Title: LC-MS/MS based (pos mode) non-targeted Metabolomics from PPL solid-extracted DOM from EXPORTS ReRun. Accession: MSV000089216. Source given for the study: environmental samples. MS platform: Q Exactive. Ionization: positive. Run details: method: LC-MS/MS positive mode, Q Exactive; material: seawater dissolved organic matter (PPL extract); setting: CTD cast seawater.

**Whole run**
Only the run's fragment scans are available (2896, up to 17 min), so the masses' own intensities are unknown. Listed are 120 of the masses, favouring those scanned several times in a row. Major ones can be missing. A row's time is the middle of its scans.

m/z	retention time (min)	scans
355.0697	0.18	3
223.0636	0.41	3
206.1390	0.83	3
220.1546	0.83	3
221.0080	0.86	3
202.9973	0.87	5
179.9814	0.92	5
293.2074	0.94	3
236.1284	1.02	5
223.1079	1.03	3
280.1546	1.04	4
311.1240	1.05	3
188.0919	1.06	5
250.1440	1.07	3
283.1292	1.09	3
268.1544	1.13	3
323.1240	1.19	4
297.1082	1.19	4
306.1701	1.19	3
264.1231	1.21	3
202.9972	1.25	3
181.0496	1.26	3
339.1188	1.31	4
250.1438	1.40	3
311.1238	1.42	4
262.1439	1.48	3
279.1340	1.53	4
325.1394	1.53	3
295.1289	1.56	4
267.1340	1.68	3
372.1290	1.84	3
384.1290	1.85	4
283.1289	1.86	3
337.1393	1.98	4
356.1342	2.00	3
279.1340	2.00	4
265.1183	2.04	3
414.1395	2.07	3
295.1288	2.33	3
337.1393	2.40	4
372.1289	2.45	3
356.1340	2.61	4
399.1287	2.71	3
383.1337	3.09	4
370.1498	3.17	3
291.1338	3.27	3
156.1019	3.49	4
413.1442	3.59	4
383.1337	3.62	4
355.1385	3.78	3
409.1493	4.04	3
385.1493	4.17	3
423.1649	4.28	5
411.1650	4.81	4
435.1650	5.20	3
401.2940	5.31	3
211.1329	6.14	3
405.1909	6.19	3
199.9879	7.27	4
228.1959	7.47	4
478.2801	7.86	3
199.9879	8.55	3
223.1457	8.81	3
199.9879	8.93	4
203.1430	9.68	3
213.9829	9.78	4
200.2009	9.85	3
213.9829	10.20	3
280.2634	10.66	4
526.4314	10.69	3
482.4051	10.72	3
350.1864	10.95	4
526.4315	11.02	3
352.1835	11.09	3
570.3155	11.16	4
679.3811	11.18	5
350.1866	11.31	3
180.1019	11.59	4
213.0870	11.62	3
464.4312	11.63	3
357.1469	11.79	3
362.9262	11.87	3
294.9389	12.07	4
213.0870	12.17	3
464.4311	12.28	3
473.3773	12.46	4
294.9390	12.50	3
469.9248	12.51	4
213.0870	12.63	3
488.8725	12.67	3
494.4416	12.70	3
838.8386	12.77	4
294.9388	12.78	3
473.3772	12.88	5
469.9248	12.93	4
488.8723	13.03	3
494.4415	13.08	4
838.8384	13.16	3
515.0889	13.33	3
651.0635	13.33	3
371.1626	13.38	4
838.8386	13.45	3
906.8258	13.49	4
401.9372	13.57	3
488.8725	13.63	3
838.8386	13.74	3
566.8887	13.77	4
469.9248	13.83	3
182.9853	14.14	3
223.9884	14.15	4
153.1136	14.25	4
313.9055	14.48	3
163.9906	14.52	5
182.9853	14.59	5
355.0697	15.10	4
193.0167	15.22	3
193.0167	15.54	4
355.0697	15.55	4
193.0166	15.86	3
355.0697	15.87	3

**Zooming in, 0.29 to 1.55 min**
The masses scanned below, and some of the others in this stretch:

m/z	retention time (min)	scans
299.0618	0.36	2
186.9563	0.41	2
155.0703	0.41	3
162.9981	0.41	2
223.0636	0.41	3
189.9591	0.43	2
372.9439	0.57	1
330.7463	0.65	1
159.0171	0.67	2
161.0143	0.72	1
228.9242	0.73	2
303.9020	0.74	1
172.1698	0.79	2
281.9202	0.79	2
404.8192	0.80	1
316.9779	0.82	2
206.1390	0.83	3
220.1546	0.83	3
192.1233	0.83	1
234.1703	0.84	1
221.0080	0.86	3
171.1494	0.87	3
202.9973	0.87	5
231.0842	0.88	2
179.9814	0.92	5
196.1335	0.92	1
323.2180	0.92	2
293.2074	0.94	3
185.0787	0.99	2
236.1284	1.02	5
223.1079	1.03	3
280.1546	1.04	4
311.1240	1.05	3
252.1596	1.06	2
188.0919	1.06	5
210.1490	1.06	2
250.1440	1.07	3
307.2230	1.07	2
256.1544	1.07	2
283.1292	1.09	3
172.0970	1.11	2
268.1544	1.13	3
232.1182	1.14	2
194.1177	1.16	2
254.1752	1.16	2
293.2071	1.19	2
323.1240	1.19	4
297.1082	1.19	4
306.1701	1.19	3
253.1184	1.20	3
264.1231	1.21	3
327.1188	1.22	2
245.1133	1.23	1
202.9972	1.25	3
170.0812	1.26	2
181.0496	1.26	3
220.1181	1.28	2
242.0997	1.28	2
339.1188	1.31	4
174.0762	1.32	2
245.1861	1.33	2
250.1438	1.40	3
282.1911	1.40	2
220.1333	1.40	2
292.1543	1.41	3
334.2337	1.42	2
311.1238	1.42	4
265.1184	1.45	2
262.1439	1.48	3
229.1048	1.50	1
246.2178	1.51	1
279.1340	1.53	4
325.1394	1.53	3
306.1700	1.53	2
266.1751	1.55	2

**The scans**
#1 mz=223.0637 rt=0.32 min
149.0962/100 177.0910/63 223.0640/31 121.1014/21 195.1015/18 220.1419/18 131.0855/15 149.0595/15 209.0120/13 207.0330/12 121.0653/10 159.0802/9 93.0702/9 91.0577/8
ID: By mass alone: 131.0855 C10H11+, 121.0653 C8H9O+, 93.0702 C7H9+. No formula scored well. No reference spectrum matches.

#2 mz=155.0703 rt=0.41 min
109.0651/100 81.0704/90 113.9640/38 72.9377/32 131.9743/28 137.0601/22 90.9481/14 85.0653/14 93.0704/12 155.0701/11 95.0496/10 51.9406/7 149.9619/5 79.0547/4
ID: Likely formula C8H10O3 ([M+H]+, ion C8H11O3+).
Peaks: m/z 155.0701 precursor; m/z 137.0601 C8H9O2+; m/z 109.0651 C7H9O+; m/z 95.0496 C6H7O+; m/z 93.0704 C7H9+; m/z 85.0653 C5H9O+; m/z 81.0704 C6H9+; m/z 79.0547 C6H7+

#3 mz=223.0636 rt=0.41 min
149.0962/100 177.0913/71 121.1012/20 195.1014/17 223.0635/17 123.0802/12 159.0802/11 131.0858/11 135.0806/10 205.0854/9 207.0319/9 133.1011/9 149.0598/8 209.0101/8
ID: By mass alone: 135.0806 C9H11O+, 131.0858 C10H11+. No formula scored well. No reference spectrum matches.

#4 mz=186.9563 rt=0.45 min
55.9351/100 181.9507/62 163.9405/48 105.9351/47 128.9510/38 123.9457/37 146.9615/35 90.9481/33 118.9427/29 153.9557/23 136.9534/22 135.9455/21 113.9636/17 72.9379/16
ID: Reads as inorganic or metal-containing ion.

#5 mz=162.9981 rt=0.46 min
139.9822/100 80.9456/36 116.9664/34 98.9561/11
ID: Reads as inorganic or metal-containing ion.

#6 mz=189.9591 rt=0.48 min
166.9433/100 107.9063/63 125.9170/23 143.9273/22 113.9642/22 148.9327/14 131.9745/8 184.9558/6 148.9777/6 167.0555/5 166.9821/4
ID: Reads as inorganic or metal-containing ion.

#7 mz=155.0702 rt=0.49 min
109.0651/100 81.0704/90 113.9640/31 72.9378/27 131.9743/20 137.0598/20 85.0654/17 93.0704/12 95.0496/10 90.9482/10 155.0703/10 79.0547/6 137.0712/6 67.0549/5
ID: Likely formula C8H10O3 ([M+H]+, ion C8H11O3+).
Peaks: m/z 155.0703 precursor; m/z 137.0598 C8H9O2+; m/z 109.0651 C7H9O+; m/z 95.0496 C6H7O+; m/z 93.0704 C7H9+; m/z 85.0654 C5H9O+; m/z 81.0704 C6H9+; m/z 79.0547 C6H7+; m/z 67.0549 C5H7+

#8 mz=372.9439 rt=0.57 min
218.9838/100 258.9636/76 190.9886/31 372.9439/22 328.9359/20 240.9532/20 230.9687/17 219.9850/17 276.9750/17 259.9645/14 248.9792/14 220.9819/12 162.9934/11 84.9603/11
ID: Reads as inorganic or metal-containing ion.

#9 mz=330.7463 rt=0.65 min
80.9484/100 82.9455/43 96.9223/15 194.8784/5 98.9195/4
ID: Reads as inorganic or metal-containing ion.

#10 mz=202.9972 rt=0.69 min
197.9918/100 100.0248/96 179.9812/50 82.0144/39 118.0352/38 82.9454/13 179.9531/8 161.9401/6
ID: Probably not a sample metabolite as such: magnesium adduct ion, MgC4H7N2O4S+.

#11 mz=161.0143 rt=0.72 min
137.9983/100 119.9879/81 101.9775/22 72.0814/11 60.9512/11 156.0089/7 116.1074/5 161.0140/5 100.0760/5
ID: No formula scored well. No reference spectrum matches.

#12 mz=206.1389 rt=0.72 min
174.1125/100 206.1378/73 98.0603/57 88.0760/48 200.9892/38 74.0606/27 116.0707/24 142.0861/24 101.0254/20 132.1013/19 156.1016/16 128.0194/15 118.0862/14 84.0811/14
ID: Likely formula C9H19NO4 ([M+H]+, ion C9H20NO4+).
Peaks: m/z 206.1378 precursor; m/z 174.1125 C8H16NO3+; m/z 156.1016 C8H14NO2+; m/z 142.0861 C7H12NO2+; m/z 132.1013 C6H14NO2+; m/z 118.0862 C5H12NO2+; m/z 116.0707 C5H10NO2+; m/z 98.0603 C5H8NO+; m/z 88.0760 C4H10NO+; m/z 84.0811 C5H10N+; m/z 74.0606 C3H8NO+
Chance of each structure for C9H19NO4 [M+H]+: 4-(dimethylamino)-2-methoxy-6-methyloxane-3,5-diol, COC1OC(C)C(O)C(N(C)C)C1O (17%); something else (83%)

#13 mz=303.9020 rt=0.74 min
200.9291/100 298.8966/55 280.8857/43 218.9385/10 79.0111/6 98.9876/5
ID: Reads as inorganic or metal-containing ion.

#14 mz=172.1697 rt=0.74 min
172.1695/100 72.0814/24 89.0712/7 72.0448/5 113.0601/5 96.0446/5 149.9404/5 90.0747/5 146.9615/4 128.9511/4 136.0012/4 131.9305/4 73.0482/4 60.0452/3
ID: Likely formula C10H21NO ([M+H]+, ion C10H22NO+).

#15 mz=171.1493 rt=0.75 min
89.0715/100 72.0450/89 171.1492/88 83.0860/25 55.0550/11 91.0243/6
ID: Likely formula C9H18N2O ([M+H]+, ion C9H19N2O+).
Peaks: m/z 171.1492 precursor; m/z 89.0715 C3H9N2O+; m/z 83.0860 C6H11+; m/z 72.0450 C3H6NO+; m/z 55.0550 C4H7+
Chance of each structure for C9H18N2O [M+H]+: 3-Cyclohexyl-1,1-dimethylurea, CN(C)C(=O)NC1CCCCC1 (14%); something else (86%)

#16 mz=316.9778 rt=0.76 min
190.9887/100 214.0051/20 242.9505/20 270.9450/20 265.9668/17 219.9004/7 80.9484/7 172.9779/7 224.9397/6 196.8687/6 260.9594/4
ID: Reads as inorganic or metal-containing ion.

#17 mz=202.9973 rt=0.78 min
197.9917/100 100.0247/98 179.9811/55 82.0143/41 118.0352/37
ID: Probably not a sample metabolite as such: magnesium adduct ion, MgC4H7N2O4S+.

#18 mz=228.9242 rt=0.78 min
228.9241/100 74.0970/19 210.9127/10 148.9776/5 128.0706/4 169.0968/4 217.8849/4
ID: Reads as inorganic or metal-containing ion. A better scan would help confirm this.

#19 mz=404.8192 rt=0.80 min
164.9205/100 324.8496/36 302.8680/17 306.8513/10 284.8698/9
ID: Reads as inorganic or metal-containing ion.

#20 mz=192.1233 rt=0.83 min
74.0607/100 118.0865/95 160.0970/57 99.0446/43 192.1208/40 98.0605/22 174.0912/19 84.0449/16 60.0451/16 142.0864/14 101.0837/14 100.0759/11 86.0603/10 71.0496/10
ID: Likely formula C8H17NO4 ([M+H]+, ion C8H18NO4+).
Peaks: m/z 160.0970 C7H14NO3+; m/z 142.0864 C7H12NO2+; m/z 118.0865 C5H12NO2+; m/z 100.0759 C5H10NO+; m/z 99.0446 C5H7O2+; m/z 98.0605 C5H8NO+; m/z 86.0603 C4H8NO+; m/z 84.0449 C4H6NO+; m/z 74.0607 C3H8NO+; m/z 71.0496 C4H7O+; m/z 60.0451 C2H6NO+

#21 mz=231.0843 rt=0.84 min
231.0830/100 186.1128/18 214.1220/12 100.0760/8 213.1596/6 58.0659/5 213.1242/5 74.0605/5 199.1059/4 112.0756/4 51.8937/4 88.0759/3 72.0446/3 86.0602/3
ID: By mass alone: 112.0756 C6H10NO+, 100.0760 C5H10NO+, 88.0759 C4H10NO+, 86.0602 C4H8NO+, 74.0605 C3H8NO+, 72.0446 C3H6NO+. No formula scored well. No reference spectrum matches.

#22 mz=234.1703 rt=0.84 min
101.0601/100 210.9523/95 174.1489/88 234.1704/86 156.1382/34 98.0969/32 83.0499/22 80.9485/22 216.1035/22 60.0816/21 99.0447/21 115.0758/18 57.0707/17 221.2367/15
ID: Ion formula probably C11H24NO4+.
Peaks: m/z 234.1704 precursor; m/z 174.1489 C9H20NO2+; m/z 156.1382 C9H18NO+; m/z 115.0758 C6H11O2+; m/z 101.0601 C5H9O2+; m/z 99.0447 C5H7O2+; m/z 98.0969 C6H12N+; m/z 83.0499 C5H7O+; m/z 60.0816 C3H10N+; m/z 57.0707 C4H9+

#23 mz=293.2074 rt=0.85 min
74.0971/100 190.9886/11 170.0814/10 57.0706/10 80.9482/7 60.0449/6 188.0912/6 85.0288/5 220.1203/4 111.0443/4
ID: By mass alone: 85.0288 C4H5O2+, 74.0971 C4H12N+, 60.0449 C2H6NO+. Candidate ion formulas, none certain: C13H29N2O5+, score 0.10. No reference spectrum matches.

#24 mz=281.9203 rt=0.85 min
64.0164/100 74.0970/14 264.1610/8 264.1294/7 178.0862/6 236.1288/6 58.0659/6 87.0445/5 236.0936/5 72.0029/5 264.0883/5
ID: By mass alone: 74.0970 C4H12N+. No formula scored well. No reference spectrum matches.

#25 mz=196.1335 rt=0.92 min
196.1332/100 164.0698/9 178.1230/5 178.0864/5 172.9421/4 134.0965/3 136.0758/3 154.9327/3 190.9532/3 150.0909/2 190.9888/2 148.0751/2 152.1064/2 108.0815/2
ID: Ion formula C11H18NO2+; adduct and structure open. A better scan would help confirm this.

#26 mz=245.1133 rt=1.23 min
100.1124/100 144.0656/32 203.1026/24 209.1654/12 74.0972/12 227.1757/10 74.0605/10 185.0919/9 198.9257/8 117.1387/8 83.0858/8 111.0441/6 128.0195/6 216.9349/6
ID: Ion formula probably C10H17N2O5+.
Peaks: m/z 203.1026 C8H15N2O4+; m/z 185.0919 C8H13N2O3+; m/z 144.0656 C6H10NO3+; m/z 111.0441 C6H7O2+; m/z 100.1124 C6H14N+; m/z 83.0858 C6H11+; m/z 74.0972 C4H12N+; m/z 74.0605 C3H8NO+

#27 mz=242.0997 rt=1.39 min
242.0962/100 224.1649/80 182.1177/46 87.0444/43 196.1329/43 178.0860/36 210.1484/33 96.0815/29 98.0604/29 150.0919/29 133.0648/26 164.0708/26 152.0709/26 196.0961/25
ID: Likely formula C9H17NO5 ([M+Na]+, ion C9H17NNaO5+). Class: Organooxygen compounds. This ion alone may not settle the call.
Peaks: m/z 164.0708 C9H10NO2+; m/z 152.0709 C8H10NO2+; m/z 150.0919 C9H12NO+; m/z 133.0648 C9H9O+; m/z 98.0604 C5H8NO+; m/z 96.0815 C6H10N+; m/z 87.0444 C4H7O2+

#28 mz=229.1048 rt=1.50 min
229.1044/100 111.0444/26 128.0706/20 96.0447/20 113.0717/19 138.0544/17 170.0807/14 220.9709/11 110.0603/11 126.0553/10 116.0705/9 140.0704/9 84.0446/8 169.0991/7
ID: By mass alone: 113.0717 C5H9N2O+, 110.0603 C6H8NO+, 96.0447 C5H6NO+, 84.0446 C4H6NO+. Possible markers: 84.0446 (glutamate or glutamine fragment). No formula scored well. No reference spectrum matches.

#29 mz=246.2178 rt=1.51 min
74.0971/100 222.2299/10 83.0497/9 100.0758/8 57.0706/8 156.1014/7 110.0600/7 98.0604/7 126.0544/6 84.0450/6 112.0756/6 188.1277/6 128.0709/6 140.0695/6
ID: By mass alone: 100.0758 C5H10NO+, 74.0971 C4H12N+. Candidate ion formulas, none certain: C12H28N3O2+, score 0.23. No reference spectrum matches.

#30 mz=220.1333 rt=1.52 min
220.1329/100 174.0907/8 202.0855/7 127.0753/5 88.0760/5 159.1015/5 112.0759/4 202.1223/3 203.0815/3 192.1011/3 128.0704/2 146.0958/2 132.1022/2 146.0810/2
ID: Ion formula probably C13H18NO2+.
Peaks: m/z 220.1329 precursor; m/z 202.1223 C13H16NO+; m/z 132.1022 C6H14NO2+; m/z 128.0704 C6H10NO2+; m/z 127.0753 C7H11O2+; m/z 112.0759 C6H10NO+; m/z 88.0760 C4H10NO+

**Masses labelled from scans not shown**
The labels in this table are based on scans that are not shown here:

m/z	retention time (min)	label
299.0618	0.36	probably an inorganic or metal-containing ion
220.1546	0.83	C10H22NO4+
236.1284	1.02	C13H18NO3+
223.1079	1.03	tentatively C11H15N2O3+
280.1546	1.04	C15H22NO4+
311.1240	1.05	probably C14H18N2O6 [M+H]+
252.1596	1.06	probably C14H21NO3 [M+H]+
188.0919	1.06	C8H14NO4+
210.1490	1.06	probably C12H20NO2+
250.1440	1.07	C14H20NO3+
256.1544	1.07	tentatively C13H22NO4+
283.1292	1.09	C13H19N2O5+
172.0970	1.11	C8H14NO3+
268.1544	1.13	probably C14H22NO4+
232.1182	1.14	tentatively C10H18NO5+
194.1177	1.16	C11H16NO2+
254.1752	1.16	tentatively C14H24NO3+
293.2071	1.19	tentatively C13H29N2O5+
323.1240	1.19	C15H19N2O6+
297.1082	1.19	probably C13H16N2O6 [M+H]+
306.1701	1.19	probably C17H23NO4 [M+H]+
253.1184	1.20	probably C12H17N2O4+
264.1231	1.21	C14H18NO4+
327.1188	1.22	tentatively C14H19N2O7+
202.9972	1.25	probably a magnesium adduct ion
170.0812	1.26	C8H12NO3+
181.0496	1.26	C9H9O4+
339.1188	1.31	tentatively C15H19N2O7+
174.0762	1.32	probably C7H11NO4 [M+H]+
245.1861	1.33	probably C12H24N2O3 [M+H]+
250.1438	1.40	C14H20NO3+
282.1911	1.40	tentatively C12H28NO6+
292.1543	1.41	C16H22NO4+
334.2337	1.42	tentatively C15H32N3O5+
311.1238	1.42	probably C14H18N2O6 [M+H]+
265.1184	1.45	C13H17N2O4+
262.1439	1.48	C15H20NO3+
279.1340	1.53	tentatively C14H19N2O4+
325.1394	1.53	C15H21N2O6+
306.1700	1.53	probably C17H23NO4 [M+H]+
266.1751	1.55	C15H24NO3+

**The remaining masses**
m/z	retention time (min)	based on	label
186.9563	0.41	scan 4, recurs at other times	probably an inorganic or metal-containing ion (perhaps background, or a peak's tail)
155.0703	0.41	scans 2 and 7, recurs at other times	probably C8H10O3 [M+H]+ (perhaps background, or a peak's tail)
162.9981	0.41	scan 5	probably an inorganic or metal-containing ion
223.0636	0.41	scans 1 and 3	unknown
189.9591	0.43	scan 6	probably an inorganic or metal-containing ion
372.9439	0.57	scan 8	probably an inorganic or metal-containing ion
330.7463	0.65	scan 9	probably an inorganic or metal-containing ion
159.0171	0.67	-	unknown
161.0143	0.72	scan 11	unknown
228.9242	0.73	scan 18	probably an inorganic or metal-containing ion
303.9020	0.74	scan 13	probably an inorganic or metal-containing ion
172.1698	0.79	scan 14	probably C10H21NO [M+H]+
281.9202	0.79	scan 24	unknown
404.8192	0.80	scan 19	probably an inorganic or metal-containing ion
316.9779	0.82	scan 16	probably an inorganic or metal-containing ion
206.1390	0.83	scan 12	probably C9H19NO4 [M+H]+
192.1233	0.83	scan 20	probably C8H17NO4 [M+H]+
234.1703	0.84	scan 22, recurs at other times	tentatively C11H24NO4+ (perhaps background, or a peak's tail)
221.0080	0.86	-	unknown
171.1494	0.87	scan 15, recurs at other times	probably C9H18N2O [M+H]+ (perhaps background, or a peak's tail)
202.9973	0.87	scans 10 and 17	probably a magnesium adduct ion
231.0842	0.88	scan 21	unknown
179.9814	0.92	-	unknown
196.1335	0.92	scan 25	probably C11H18NO2+
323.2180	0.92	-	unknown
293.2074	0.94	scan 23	unknown
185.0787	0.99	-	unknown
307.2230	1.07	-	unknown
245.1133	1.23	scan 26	tentatively C10H17N2O5+
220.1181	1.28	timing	probably [M+H]+ of the molecule that gives 242.0997 (C9H17NO5)
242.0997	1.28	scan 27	probably C9H17NO5 [M+Na]+
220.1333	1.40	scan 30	tentatively C13H18NO2+
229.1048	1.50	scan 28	unknown
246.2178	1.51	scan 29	unknown

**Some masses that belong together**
- At 1.28 min, 2 masses probably come from one molecule, C9H17NO5: 242.0997 [M+Na]+ and 220.1181 [M+H]+.